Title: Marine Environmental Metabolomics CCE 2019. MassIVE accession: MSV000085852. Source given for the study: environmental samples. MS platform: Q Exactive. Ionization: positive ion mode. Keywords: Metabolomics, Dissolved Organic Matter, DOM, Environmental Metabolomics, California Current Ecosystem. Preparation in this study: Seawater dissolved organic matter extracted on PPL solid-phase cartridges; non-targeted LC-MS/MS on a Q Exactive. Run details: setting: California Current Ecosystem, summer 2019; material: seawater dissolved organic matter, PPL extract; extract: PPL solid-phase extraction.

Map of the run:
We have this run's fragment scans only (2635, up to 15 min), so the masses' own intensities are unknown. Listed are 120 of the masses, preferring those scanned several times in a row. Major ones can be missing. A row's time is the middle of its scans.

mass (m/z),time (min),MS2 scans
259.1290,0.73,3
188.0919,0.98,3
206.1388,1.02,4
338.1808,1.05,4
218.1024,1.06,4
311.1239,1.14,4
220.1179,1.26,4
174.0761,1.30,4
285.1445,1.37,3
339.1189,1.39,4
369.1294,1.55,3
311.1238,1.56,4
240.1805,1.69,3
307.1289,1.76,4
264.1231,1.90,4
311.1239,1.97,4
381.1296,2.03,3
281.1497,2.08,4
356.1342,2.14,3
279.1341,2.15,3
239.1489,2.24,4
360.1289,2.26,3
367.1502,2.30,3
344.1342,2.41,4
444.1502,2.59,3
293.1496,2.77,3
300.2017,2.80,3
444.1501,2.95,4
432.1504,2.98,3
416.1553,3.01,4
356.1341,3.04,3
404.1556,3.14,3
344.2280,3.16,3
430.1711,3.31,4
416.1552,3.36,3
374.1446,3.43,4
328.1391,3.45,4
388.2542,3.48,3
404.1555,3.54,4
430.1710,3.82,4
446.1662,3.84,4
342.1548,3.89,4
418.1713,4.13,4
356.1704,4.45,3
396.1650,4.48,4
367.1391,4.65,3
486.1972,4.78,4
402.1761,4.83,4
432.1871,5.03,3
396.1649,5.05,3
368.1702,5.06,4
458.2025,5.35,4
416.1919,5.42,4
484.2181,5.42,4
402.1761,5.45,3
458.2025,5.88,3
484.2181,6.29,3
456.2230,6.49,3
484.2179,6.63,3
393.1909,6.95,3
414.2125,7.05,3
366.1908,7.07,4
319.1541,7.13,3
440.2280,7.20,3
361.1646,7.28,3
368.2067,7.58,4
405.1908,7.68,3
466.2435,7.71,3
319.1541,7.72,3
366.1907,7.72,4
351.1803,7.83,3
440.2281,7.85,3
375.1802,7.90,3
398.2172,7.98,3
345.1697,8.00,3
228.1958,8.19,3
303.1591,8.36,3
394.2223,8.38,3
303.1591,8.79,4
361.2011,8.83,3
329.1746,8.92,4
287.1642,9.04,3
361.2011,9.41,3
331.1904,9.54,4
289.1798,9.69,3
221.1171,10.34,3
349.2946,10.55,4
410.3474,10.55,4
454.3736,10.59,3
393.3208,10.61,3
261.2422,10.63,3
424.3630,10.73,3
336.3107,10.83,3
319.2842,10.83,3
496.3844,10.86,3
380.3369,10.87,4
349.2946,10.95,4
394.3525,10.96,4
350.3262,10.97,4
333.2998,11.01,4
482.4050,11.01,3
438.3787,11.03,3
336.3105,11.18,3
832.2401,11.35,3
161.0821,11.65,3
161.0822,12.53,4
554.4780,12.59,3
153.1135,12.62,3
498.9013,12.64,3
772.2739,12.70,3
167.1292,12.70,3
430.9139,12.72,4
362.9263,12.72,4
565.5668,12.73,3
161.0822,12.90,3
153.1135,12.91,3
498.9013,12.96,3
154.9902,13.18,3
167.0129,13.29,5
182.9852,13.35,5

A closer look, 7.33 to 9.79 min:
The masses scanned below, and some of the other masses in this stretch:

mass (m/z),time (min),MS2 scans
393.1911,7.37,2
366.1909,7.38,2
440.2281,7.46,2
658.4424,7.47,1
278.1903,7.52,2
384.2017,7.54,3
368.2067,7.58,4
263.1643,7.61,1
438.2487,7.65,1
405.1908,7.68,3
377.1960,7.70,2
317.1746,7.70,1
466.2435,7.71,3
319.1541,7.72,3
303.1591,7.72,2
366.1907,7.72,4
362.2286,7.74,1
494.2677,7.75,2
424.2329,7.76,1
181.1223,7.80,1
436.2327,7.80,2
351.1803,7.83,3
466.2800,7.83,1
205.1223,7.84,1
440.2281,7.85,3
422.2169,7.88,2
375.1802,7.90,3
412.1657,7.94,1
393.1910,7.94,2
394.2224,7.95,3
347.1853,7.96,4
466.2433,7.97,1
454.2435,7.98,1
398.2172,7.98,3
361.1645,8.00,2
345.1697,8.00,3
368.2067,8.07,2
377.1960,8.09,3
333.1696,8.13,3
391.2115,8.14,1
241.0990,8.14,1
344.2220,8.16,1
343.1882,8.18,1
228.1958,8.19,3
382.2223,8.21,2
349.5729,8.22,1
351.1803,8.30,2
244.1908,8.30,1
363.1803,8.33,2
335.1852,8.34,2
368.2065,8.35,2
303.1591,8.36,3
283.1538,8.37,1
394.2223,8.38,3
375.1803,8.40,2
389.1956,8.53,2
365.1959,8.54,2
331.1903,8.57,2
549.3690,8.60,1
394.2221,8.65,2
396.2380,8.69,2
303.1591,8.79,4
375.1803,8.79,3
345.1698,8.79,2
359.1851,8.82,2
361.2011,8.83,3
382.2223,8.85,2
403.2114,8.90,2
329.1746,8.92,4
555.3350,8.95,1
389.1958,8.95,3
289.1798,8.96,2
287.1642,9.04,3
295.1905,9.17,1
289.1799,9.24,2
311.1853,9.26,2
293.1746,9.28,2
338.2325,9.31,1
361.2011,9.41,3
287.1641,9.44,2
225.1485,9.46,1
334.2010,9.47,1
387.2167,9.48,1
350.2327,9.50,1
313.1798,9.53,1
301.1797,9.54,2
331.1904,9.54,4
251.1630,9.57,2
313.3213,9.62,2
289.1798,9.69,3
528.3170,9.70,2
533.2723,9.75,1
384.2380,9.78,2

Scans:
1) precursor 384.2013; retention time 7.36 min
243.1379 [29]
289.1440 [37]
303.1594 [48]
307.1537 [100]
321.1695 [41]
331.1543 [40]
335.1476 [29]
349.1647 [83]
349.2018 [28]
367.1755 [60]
C19H30NO7+; most likely C19H26O7 as [M+NH4]+. No structure assigned. Confidence 0.95.
Fragment ions: 243.1379 C16H19O2+; 289.1440 C17H21O4+; 303.1594 C18H23O4+; 331.1543 C19H23O5+ (loss of 2 H2O + NH3); 349.1647 C19H25O6+ (loss of H2O + NH3); 367.1755 C19H27O7+ (loss of NH3)

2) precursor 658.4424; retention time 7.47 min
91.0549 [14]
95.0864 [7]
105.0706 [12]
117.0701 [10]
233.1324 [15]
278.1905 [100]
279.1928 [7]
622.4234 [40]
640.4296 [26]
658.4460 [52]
Mass differences fit 2 H2O to 622.4234. Ranked ion formulas (unconfirmed): C37H60N3O7+ 0.71. Under C37H60N3O7+: assigned ions: 622.4234 C37H56N3O5+, 278.1905 C20H24N+, 233.1324 C18H17+, 117.0701 C9H9+, 105.0706 C8H9+, 95.0864 C7H11+, 91.0549 C7H7+. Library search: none.

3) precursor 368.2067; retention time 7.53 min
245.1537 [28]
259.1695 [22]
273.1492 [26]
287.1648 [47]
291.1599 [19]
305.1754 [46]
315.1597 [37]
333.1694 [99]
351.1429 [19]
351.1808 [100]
C19H30NO6+; most likely C19H26O6 as [M+NH4]+. No structure assigned. Confidence 0.98.
Fragment ions: 245.1537 C16H21O2+ (loss of C3H9NO4); 259.1695 C17H23O2+ (loss of C2H7NO4); 273.1492 C17H21O3+; 287.1648 C18H23O3+; 291.1599 C17H23O4+ (loss of C2H7NO2); 305.1754 C18H25O4+ (loss of CH5NO2); 315.1597 C19H23O4+ (loss of 2 H2O + NH3); 351.1808 C19H27O6+ (loss of NH3)

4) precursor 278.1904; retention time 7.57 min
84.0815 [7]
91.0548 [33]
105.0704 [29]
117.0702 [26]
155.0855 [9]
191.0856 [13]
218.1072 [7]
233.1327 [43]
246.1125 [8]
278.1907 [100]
The ion is C20H24N+. Confidence 1.00.
Fragment ions: 84.0815 C5H10N+ (loss of C15H14); 91.0548 C7H7+ (loss of C13H17N); 105.0704 C8H9+ (loss of C12H15N); 117.0702 C9H9+ (loss of C11H15N); 155.0855 C12H11+ (loss of C8H13N); 191.0856 C15H11+ (loss of C5H13N); 233.1327 C18H17+ (loss of C2H7N); 278.1907 C20H24N+ (precursor)

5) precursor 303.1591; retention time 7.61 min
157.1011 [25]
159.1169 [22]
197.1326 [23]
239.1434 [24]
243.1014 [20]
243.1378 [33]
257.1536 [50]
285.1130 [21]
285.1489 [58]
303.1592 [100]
The ion is C18H23O4+. Confidence 1.00.
Fragment ions: 157.1011 C12H13+ (loss of C6H10O4); 159.1169 C12H15+ (loss of C6H8O4); 197.1326 C15H17+ (loss of C3H6O4); 239.1434 C17H19O+ (loss of CH2O2 + H2O); 257.1536 C17H21O2+ (loss of CH2O2); 285.1489 C18H21O3+ (loss of H2O); 303.1592 C18H23O4+ (precursor)

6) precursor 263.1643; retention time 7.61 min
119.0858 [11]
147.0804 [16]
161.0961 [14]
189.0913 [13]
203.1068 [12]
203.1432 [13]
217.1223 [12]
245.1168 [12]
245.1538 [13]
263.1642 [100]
The ion is C16H23O3+. Confidence 1.00.
Fragment ions: 119.0858 C9H11+ (loss of C7H12O3); 147.0804 C10H11O+ (loss of C6H12O2); 161.0961 C11H13O+ (loss of C5H10O2); 189.0913 C12H13O2+ (loss of C4H10O); 203.1068 C13H15O2+ (loss of C3H8O); 203.1432 C14H19O+ (loss of C2H4O2); 217.1223 C14H17O2+ (loss of C2H6O); 245.1538 C16H21O2+ (loss of H2O); 263.1642 C16H23O3+ (precursor)

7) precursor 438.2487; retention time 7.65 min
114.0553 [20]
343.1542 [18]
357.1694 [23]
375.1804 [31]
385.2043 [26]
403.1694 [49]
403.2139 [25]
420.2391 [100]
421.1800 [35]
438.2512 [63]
The ion is C23H36NO7+. Confidence 0.96.
Fragment ions: 343.1542 C20H23O5+; 375.1804 C21H27O6+; 403.2139 C23H31O6+ (loss of H2O + NH3); 420.2391 C23H34NO6+ (loss of H2O); 438.2512 C23H36NO7+ (precursor)

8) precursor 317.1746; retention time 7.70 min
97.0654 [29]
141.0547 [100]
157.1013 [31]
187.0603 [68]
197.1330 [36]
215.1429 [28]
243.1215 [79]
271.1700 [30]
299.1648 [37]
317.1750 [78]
The ion is C19H25O4+. Confidence 0.99.
Fragment ions: 97.0654 C6H9O+; 141.0547 C7H9O3+ (loss of C12H16O); 157.1013 C12H13+ (loss of C7H12O4); 197.1330 C15H17+ (loss of C4H8O4); 215.1429 C15H19O+ (loss of C4H6O3); 271.1700 C18H23O2+ (loss of CH2O2); 299.1648 C19H23O3+ (loss of H2O); 317.1750 C19H25O4+ (precursor)

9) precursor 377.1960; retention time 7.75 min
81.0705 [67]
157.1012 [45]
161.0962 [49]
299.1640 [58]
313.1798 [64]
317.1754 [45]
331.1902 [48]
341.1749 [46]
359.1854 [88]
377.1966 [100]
The ion is C21H29O6+. Confidence 1.00.
Fragment ions: 81.0705 C6H9+; 157.1012 C12H13+; 161.0962 C11H13O+; 313.1798 C20H25O3+ (loss of CH2O2 + H2O); 317.1754 C19H25O4+ (loss of C2H4O2); 341.1749 C21H25O4+ (loss of 2 H2O); 359.1854 C21H27O5+ (loss of H2O); 377.1966 C21H29O6+ (precursor)

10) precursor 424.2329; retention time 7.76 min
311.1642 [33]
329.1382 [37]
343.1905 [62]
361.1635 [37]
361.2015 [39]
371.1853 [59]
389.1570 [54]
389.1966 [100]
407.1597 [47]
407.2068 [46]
C22H34NO7+; most likely C22H30O7 as [M+NH4]+. No structure assigned. Confidence 0.94.
Fragment ions: 311.1642 C20H23O3+; 343.1905 C21H27O4+; 361.2015 C21H29O5+ (loss of CH5NO2); 371.1853 C22H27O5+ (loss of 2 H2O + NH3); 389.1966 C22H29O6+ (loss of H2O + NH3); 407.2068 C22H31O7+ (loss of NH3)

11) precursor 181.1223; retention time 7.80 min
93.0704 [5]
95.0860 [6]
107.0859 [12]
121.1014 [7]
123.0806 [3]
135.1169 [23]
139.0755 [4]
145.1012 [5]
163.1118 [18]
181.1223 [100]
[M+H]+, C11H16O2, CC1(C)CCCC2(C)OC(=O)C=C12, Dihydroactinidiolide [level 2].
Fragment ions: 93.0704 C7H9+ (loss of C4H8O2); 95.0860 C7H11+ (loss of C4H6O2); 107.0859 C8H11+ (loss of C3H6O2); 121.1014 C9H13+ (loss of C2H4O2); 123.0806 C8H11O+ (loss of C3H6O); 135.1169 C10H15+ (loss of CH2O2); 139.0755 C8H11O2+ (loss of C3H6); 145.1012 C11H13+ (loss of 2 H2O); 163.1118 C11H15O+ (loss of H2O); 181.1223 C11H17O2+ (precursor)

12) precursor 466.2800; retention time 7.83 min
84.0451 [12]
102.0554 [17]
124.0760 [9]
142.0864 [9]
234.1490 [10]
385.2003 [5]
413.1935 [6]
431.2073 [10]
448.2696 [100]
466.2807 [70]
The ion is C25H40NO7+. Confidence 1.00.
Fragment ions: 84.0451 C4H6NO+; 102.0554 C4H8NO2+; 124.0760 C7H10NO+; 142.0864 C7H12NO2+; 234.1490 C14H20NO2+; 448.2696 C25H38NO6+ (loss of H2O); 466.2807 C25H40NO7+ (precursor)

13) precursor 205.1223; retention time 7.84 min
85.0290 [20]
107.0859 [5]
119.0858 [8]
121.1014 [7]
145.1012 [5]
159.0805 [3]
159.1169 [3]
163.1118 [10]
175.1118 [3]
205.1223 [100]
The ion is C13H17O2+. Confidence 1.00.
Fragment ions: 85.0290 C4H5O2+ (loss of C9H12); 107.0859 C8H11+ (loss of C5H6O2); 119.0858 C9H11+ (loss of C4H6O2); 121.1014 C9H13+ (loss of C4H4O2); 145.1012 C11H13+ (loss of C2H4O2); 159.0805 C11H11O+ (loss of C2H6O); 159.1169 C12H15+ (loss of CH2O2); 163.1118 C11H15O+ (loss of C2H2O); 175.1118 C12H15O+ (loss of CH2O); 205.1223 C13H17O2+ (precursor)

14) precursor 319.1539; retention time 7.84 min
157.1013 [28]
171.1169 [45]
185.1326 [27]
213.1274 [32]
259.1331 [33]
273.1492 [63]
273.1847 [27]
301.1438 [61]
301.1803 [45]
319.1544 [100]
The ion is C18H23O5+. Confidence 1.00.
Fragment ions: 157.1013 C12H13+ (loss of C6H10O5); 171.1169 C13H15+ (loss of C5H8O5); 185.1326 C14H17+ (loss of C4H6O5); 213.1274 C15H17O+ (loss of C3H6O4); 259.1331 C16H19O3+ (loss of C2H4O2); 273.1492 C17H21O3+ (loss of CH2O2); 301.1438 C18H21O4+ (loss of H2O); 319.1544 C18H23O5+ (precursor)

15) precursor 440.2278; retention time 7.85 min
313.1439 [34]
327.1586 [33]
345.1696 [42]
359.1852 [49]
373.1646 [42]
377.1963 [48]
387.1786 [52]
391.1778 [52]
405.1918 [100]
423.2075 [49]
C22H34NO8+; most likely C22H30O8 as [M+NH4]+. No structure assigned. Confidence 0.97.
Fragment ions: 313.1439 C19H21O4+; 345.1696 C20H25O5+; 359.1852 C21H27O5+; 373.1646 C21H25O6+; 377.1963 C21H29O6+ (loss of CH5NO2); 391.1778 C21H27O7+; 405.1918 C22H29O7+ (loss of H2O + NH3)

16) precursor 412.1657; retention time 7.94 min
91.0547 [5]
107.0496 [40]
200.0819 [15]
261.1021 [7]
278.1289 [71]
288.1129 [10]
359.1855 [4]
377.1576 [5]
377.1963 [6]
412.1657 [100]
[M+H]+ of C25H21N3O3: Coelenteramide, O=C(Cc1ccc(O)cc1)Nc1ncc(-c2ccc(O)cc2)nc1Cc1ccccc1. Confidence 0.98.
Chance of each structure for C25H21N3O3 [M+H]+: Coelenteramide, O=C(Cc1ccc(O)cc1)Nc1ncc(-c2ccc(O)cc2)nc1Cc1ccccc1 98%; none of these 2%
Fragment ions: 91.0547 C7H7+ benzyl/tropylium; 107.0496 C7H7O+ hydroxybenzyl; 200.0819 C11H10N3O+; 278.1289 C17H16N3O+ from *Nc1ncc(-c2ccc(O)cc2)nc1Cc1ccccc1; 412.1657 C25H22N3O3+ (precursor)

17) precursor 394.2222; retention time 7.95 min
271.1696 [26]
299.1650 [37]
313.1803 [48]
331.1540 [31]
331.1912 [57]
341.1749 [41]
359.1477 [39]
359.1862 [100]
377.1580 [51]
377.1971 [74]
C21H32NO6+; most likely C21H28O6 as [M+NH4]+. No structure assigned. Confidence 0.98.
Fragment ions: 271.1696 C18H23O2+ (loss of C3H9NO4); 299.1650 C19H23O3+; 313.1803 C20H25O3+; 331.1540 C19H23O5+; 331.1912 C20H27O4+ (loss of CH5NO2); 341.1749 C21H25O4+ (loss of 2 H2O + NH3); 359.1862 C21H27O5+ (loss of H2O + NH3); 377.1971 C21H29O6+ (loss of NH3)

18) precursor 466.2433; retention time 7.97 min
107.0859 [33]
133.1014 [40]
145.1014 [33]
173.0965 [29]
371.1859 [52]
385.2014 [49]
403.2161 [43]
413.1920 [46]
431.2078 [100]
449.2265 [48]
C24H36NO8+; most likely C24H32O8 as [M+NH4]+. No structure assigned. Confidence 0.96.
Fragment ions: 107.0859 C8H11+; 133.1014 C10H13+; 145.1014 C11H13+; 173.0965 C12H13O+; 371.1859 C22H27O5+; 385.2014 C23H29O5+; 431.2078 C24H31O7+ (loss of H2O + NH3)

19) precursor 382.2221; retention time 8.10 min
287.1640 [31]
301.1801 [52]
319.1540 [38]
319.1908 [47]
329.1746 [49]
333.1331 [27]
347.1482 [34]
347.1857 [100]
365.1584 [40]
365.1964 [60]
C20H32NO6+; most likely C20H28O6 as [M+NH4]+. No structure assigned. Confidence 0.95.
Fragment ions: 301.1801 C19H25O3+; 319.1540 C18H23O5+; 319.1908 C19H27O4+ (loss of CH5NO2); 347.1857 C20H27O5+ (loss of H2O + NH3); 365.1964 C20H29O6+ (loss of NH3)

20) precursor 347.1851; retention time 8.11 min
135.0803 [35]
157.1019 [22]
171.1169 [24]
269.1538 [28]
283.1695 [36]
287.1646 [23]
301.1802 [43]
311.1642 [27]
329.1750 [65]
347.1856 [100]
The ion is C20H27O5+. Confidence 0.99.
Fragment ions: 135.0803 C9H11O+; 157.1019 C12H13+ (loss of C8H14O5); 171.1169 C13H15+ (loss of C7H12O5); 269.1538 C18H21O2+ (loss of C2H6O3); 283.1695 C19H23O2+ (loss of CH2O2 + H2O); 287.1646 C18H23O3+ (loss of C2H4O2); 301.1802 C19H25O3+ (loss of CH2O2); 311.1642 C20H23O3+ (loss of 2 H2O); 329.1750 C20H25O4+ (loss of H2O); 347.1856 C20H27O5+ (precursor)

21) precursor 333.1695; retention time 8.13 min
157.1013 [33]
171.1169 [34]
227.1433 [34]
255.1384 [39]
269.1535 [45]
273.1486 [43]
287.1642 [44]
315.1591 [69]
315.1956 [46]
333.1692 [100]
The ion is C19H25O5+. Confidence 1.00.
Fragment ions: 157.1013 C12H13+ (loss of C7H12O5); 171.1169 C13H15+ (loss of C6H10O5); 227.1433 C16H19O+ (loss of C3H6O4); 255.1384 C17H19O2+ (loss of C2H6O3); 273.1486 C17H21O3+ (loss of C2H4O2); 287.1642 C18H23O3+ (loss of CH2O2); 315.1591 C19H23O4+ (loss of H2O); 333.1692 C19H25O5+ (precursor)

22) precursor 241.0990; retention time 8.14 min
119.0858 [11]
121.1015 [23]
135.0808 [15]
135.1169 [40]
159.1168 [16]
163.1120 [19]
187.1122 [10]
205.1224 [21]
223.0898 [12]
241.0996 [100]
The ion is C13H18ClO2+. Confidence 0.99.
Fragment ions: 119.0858 C9H11+ (loss of C4H7ClO2); 121.1015 C9H13+ (loss of C4H5ClO2); 135.0808 C9H11O+ (loss of C4H7ClO); 135.1169 C10H15+ (loss of C3H3ClO2); 159.1168 C12H15+ (loss of CH3ClO2); 163.1120 C11H15O+ (loss of C2H3ClO); 187.1122 C13H15O+; 205.1224 C13H17O2+ (loss of HCl); 223.0898 C13H16ClO+ (loss of H2O); 241.0996 C13H18ClO2+ (precursor)

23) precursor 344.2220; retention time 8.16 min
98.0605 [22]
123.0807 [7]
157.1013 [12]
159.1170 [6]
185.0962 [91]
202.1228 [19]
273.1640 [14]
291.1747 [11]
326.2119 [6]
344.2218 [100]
The ion is C21H30NO3+. Confidence 1.00.
Fragment ions: 98.0605 C5H8NO+; 123.0807 C8H11O+; 157.1013 C12H13+ (loss of C9H17NO3); 159.1170 C12H15+ (loss of C9H15NO3); 185.0962 C13H13O+ (loss of C8H17NO2); 202.1228 C13H16NO+ (loss of C8H14O2); 273.1640 C21H21+; 291.1747 C21H23O+ (loss of 2 H2O + NH3); 326.2119 C21H28NO2+ (loss of H2O); 344.2218 C21H30NO3+ (precursor)

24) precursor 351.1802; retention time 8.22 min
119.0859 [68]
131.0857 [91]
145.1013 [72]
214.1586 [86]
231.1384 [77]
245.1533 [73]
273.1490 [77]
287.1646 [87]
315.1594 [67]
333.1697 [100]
C19H27O6+; most likely C19H26O6 as [M+H]+. No structure assigned. Confidence 0.74.
Fragment ions: 119.0859 C9H11+; 131.0857 C10H11+; 145.1013 C11H13+; 231.1384 C15H19O2+ (loss of C4H8O4); 273.1490 C17H21O3+ (loss of C2H6O3); 287.1646 C18H23O3+ (loss of CH2O2 + H2O); 315.1594 C19H23O4+ (loss of 2 H2O); 333.1697 C19H25O5+ (loss of H2O)

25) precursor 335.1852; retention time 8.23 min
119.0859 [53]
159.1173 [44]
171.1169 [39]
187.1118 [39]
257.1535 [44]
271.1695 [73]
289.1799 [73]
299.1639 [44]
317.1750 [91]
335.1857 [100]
The ion is C19H27O5+. Confidence 1.00.
Fragment ions: 119.0859 C9H11+; 159.1173 C12H15+ (loss of C7H12O5); 171.1169 C13H15+ (loss of C6H12O5); 187.1118 C13H15O+ (loss of C6H12O4); 257.1535 C17H21O2+ (loss of C2H6O3); 271.1695 C18H23O2+ (loss of CH2O2 + H2O); 289.1799 C18H25O3+ (loss of CH2O2); 317.1750 C19H25O4+ (loss of H2O); 335.1857 C19H27O5+ (precursor)

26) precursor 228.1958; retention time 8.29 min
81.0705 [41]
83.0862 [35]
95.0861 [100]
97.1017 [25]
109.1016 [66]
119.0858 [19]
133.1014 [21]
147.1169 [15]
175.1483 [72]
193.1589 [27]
The ion is C13H26NO2+. Confidence 1.00.
Fragment ions: 81.0705 C6H9+ (loss of C7H17NO2); 83.0862 C6H11+ (loss of C7H15NO2); 95.0861 C7H11+ (loss of C6H15NO2); 97.1017 C7H13+ (loss of C6H13NO2); 109.1016 C8H13+ (loss of C5H13NO2); 119.0858 C9H11+; 133.1014 C10H13+; 147.1169 C11H15+; 175.1483 C13H19+ (loss of 2 H2O + NH3); 193.1589 C13H21O+ (loss of H2O + NH3)

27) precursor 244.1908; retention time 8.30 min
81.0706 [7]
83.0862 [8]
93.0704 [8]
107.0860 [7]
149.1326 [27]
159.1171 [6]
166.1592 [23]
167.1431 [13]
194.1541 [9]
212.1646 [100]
C13H26NO3+; most likely C13H25NO3 as [M+H]+. No structure assigned. Confidence 1.00. Likely class: Fatty Acyls.
Fragment ions: 81.0706 C6H9+ (loss of C7H17NO3); 83.0862 C6H11+ (loss of C7H15NO3); 93.0704 C7H9+; 107.0860 C8H11+; 149.1326 C11H17+; 159.1171 C12H15+; 166.1592 C11H20N+ (loss of C2H6O3); 167.1431 C11H19O+ (loss of C2H7NO2); 194.1541 C12H20NO+; 212.1646 C12H22NO2+ (loss of CH4O)

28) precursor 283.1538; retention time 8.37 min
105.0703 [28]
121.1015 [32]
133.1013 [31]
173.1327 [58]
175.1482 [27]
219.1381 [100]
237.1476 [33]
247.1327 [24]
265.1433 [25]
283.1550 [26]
C15H23O5+; most likely C15H22O5 as [M+H]+. No structure assigned. Confidence 0.95.
Fragment ions: 105.0703 C8H9+ (loss of C7H14O5); 121.1015 C9H13+ (loss of C6H10O5); 133.1013 C10H13+ (loss of C5H10O5); 173.1327 C13H17+ (loss of C2H6O5); 175.1482 C13H19+ (loss of C2H4O5); 219.1381 C14H19O2+ (loss of CH2O2 + H2O); 283.1550 C15H23O5+ (precursor)

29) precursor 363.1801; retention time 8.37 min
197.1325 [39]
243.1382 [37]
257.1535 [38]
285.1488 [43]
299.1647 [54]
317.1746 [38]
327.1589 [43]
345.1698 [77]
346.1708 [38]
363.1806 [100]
C20H27O6+; most likely C20H26O6 as [M+H]+. No structure assigned. Confidence 0.93.
Fragment ions: 197.1325 C15H17+ (loss of C5H10O6); 243.1382 C16H19O2+ (loss of C4H8O4); 285.1488 C18H21O3+ (loss of C2H6O3); 299.1647 C19H23O3+ (loss of CH2O2 + H2O); 345.1698 C20H25O5+ (loss of H2O); 363.1806 C20H27O6+ (precursor)

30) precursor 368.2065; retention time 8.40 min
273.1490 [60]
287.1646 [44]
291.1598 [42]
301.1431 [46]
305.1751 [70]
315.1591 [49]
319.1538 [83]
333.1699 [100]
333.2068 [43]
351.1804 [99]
Comes out with scan 24, and together they fit one molecule, C19H26O6, as [M+H]+ there and [M+NH4]+ here. The ion is then C19H30NO6+.
Fragment ions: 273.1490 C17H21O3+; 287.1646 C18H23O3+; 291.1598 C17H23O4+ (loss of C2H7NO2); 305.1751 C18H25O4+ (loss of CH5NO2); 315.1591 C19H23O4+ (loss of 2 H2O + NH3); 333.1699 C19H25O5+ (loss of H2O + NH3); 351.1804 C19H27O6+ (loss of NH3)

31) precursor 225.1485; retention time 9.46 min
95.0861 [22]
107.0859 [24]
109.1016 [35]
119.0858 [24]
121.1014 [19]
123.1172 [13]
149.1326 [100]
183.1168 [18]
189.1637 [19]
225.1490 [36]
The ion is C13H21O3+. Confidence 1.00.
Fragment ions: 95.0861 C7H11+ (loss of C6H10O3); 107.0859 C8H11+ (loss of C5H10O3); 109.1016 C8H13+ (loss of C5H8O3); 119.0858 C9H11+ (loss of C4H10O3); 121.1014 C9H13+ (loss of C4H8O3); 123.1172 C9H15+ (loss of C4H6O3); 149.1326 C11H17+ (loss of C2H4O3); 225.1490 C13H21O3+ (precursor)

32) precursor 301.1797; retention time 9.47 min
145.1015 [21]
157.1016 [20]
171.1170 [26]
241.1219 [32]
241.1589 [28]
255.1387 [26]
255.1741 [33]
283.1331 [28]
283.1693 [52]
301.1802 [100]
The ion is C19H25O3+. Confidence 0.98.
Fragment ions: 145.1015 C11H13+ (loss of C8H12O3); 157.1016 C12H13+ (loss of C7H12O3); 171.1170 C13H15+ (loss of C6H10O3); 241.1589 C17H21O+ (loss of C2H4O2); 255.1387 C17H19O2+ (loss of C2H6O); 283.1693 C19H23O2+ (loss of H2O); 301.1802 C19H25O3+ (precursor)

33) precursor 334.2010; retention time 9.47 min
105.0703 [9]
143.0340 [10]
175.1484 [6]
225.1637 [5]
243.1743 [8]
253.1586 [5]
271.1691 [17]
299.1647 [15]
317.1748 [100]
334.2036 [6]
C19H28NO4+; most likely C19H24O4 as [M+NH4]+. No structure assigned. Confidence 0.99.
Fragment ions: 105.0703 C8H9+; 143.0340 C6H7O4+ (loss of C13H21N); 175.1484 C13H19+ (loss of C6H9NO4); 225.1637 C17H21+ (loss of C2H7NO4); 243.1743 C17H23O+ (loss of C2H5NO3); 299.1647 C19H23O3+ (loss of H2O + NH3); 317.1748 C19H25O4+ (loss of NH3); 334.2036 C19H28NO4+ (precursor)

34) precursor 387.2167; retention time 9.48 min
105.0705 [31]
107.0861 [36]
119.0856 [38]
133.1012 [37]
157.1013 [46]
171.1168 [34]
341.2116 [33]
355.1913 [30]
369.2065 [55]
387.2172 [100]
The ion is C23H31O5+. Confidence 1.00.
Fragment ions: 105.0705 C8H9+; 107.0861 C8H11+; 119.0856 C9H11+; 133.1012 C10H13+; 157.1013 C12H13+; 171.1168 C13H15+; 341.2116 C22H29O3+ (loss of CH2O2); 355.1913 C22H27O4+ (loss of CH4O); 369.2065 C23H29O4+ (loss of H2O); 387.2172 C23H31O5+ (precursor)

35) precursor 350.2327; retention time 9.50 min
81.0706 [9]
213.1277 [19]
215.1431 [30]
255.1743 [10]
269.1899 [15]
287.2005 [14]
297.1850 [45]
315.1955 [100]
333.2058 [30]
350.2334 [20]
C20H32NO4+; most likely C20H28O4 as [M+NH4]+. No structure assigned. Confidence 0.99.
Fragment ions: 81.0706 C6H9+; 215.1431 C15H19O+ (loss of C5H13NO3); 255.1743 C18H23O+; 269.1899 C19H25O+; 287.2005 C19H27O2+ (loss of CH5NO2); 297.1850 C20H25O2+ (loss of 2 H2O + NH3); 315.1955 C20H27O3+ (loss of H2O + NH3); 350.2334 C20H32NO4+ (precursor)

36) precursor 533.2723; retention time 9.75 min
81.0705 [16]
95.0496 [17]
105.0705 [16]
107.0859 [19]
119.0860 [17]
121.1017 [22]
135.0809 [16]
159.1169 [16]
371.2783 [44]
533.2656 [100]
Small ions: 159.1169 C12H15+, 135.0809 C9H11O+, 121.1017 C9H13+, 119.0860 C9H11+, 107.0859 C8H11+, 105.0705 C8H9+, 95.0496 C6H7O+, 81.0705 C6H9+. No confident formula. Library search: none.

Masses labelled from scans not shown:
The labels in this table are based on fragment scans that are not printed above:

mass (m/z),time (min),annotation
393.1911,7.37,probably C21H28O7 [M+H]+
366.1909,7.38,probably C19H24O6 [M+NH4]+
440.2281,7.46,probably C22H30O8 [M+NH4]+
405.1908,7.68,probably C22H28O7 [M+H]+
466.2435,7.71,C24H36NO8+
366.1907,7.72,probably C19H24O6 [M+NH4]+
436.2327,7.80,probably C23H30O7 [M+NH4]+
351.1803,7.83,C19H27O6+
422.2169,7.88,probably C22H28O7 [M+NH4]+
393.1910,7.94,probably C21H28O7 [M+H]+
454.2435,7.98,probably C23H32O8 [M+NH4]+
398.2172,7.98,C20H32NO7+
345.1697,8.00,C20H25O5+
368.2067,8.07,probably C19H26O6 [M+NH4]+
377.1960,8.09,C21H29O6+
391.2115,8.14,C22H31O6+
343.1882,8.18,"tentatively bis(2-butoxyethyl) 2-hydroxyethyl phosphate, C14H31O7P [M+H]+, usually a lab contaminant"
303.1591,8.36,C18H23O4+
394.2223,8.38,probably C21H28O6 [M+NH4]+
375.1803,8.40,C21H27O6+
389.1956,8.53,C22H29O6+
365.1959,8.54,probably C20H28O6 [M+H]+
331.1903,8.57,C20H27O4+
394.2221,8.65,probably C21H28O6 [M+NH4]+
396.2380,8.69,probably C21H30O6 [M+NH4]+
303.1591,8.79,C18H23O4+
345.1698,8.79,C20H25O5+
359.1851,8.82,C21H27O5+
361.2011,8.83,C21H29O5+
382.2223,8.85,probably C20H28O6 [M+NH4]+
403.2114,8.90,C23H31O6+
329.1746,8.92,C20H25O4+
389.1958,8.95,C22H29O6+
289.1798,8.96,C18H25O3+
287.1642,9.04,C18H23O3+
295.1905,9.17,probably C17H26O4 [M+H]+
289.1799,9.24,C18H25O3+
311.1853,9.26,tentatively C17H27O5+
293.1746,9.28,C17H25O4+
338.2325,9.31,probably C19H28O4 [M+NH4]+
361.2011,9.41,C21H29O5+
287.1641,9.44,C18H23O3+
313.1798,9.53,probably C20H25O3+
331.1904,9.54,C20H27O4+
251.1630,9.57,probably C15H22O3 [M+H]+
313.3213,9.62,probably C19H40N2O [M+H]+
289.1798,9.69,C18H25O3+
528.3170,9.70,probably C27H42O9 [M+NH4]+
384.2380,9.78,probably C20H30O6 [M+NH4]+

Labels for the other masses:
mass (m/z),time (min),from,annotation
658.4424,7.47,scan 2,unlabelled
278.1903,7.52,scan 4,C20H24N+
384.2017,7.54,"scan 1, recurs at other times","probably C19H26O7 [M+NH4]+ (perhaps background, or a peak's tail)"
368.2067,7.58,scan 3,probably C19H26O6 [M+NH4]+
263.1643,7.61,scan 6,C16H23O3+
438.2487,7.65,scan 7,C23H36NO7+
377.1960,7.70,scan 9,C21H29O6+
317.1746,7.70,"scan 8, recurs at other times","C19H25O4+ (perhaps background, or a peak's tail)"
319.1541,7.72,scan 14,C18H23O5+
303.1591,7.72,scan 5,C18H23O4+
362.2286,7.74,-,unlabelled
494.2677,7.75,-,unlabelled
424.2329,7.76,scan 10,probably C22H30O7 [M+NH4]+
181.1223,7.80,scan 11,"putatively Dihydroactinidiolide, C11H16O2 [M+H]+"
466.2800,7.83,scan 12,C25H40NO7+
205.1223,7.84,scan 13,C13H17O2+
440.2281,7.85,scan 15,probably C22H30O8 [M+NH4]+
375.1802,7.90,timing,probably [M+H-H2O]+ of the molecule that gives 393.1910 (C21H28O7)
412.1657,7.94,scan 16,"Coelenteramide, C25H21N3O3 [M+H]+"
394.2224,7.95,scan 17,probably C21H28O6 [M+NH4]+
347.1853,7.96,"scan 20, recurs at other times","C20H27O5+ (perhaps background, or a peak's tail)"
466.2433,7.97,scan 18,probably C24H32O8 [M+NH4]+
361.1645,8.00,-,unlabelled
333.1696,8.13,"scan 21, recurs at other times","C19H25O5+ (perhaps background, or a peak's tail)"
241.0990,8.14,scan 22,C13H18ClO2+
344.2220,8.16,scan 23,C21H30NO3+
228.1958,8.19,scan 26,C13H26NO2+
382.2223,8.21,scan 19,probably C20H28O6 [M+NH4]+
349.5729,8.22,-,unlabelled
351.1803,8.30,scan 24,probably C19H26O6 [M+H]+
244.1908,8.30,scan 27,probably C13H25NO3 [M+H]+
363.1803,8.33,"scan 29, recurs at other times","probably C20H26O6 [M+H]+ (perhaps background, or a peak's tail)"
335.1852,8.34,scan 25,C19H27O5+
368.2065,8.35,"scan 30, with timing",probably [M+NH4]+ of the molecule that gives 351.1803 (C19H26O6)
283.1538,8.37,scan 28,probably C15H22O5 [M+H]+
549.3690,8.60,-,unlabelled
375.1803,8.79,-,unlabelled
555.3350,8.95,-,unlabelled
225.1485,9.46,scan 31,C13H21O3+
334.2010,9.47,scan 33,probably C19H24O4 [M+NH4]+
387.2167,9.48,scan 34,C23H31O5+
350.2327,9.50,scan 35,probably C20H28O4 [M+NH4]+
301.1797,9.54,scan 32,C19H25O3+
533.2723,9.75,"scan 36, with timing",probably [M+Na]+ of the molecule that gives 528.3170 (C27H42O9)

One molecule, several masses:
- At 7.94 min, 2 masses probably come from one molecule, C21H28O7: 393.1910 [M+H]+ and 375.1802 [M+H-H2O]+.
- At 8.30 min, 2 masses probably come from one molecule, C19H26O6: 351.1803 [M+H]+ and 368.2065 [M+NH4]+.
- At 9.70 min, 2 masses probably come from one molecule, C27H42O9: 528.3170 [M+NH4]+ and 533.2723 [M+Na]+.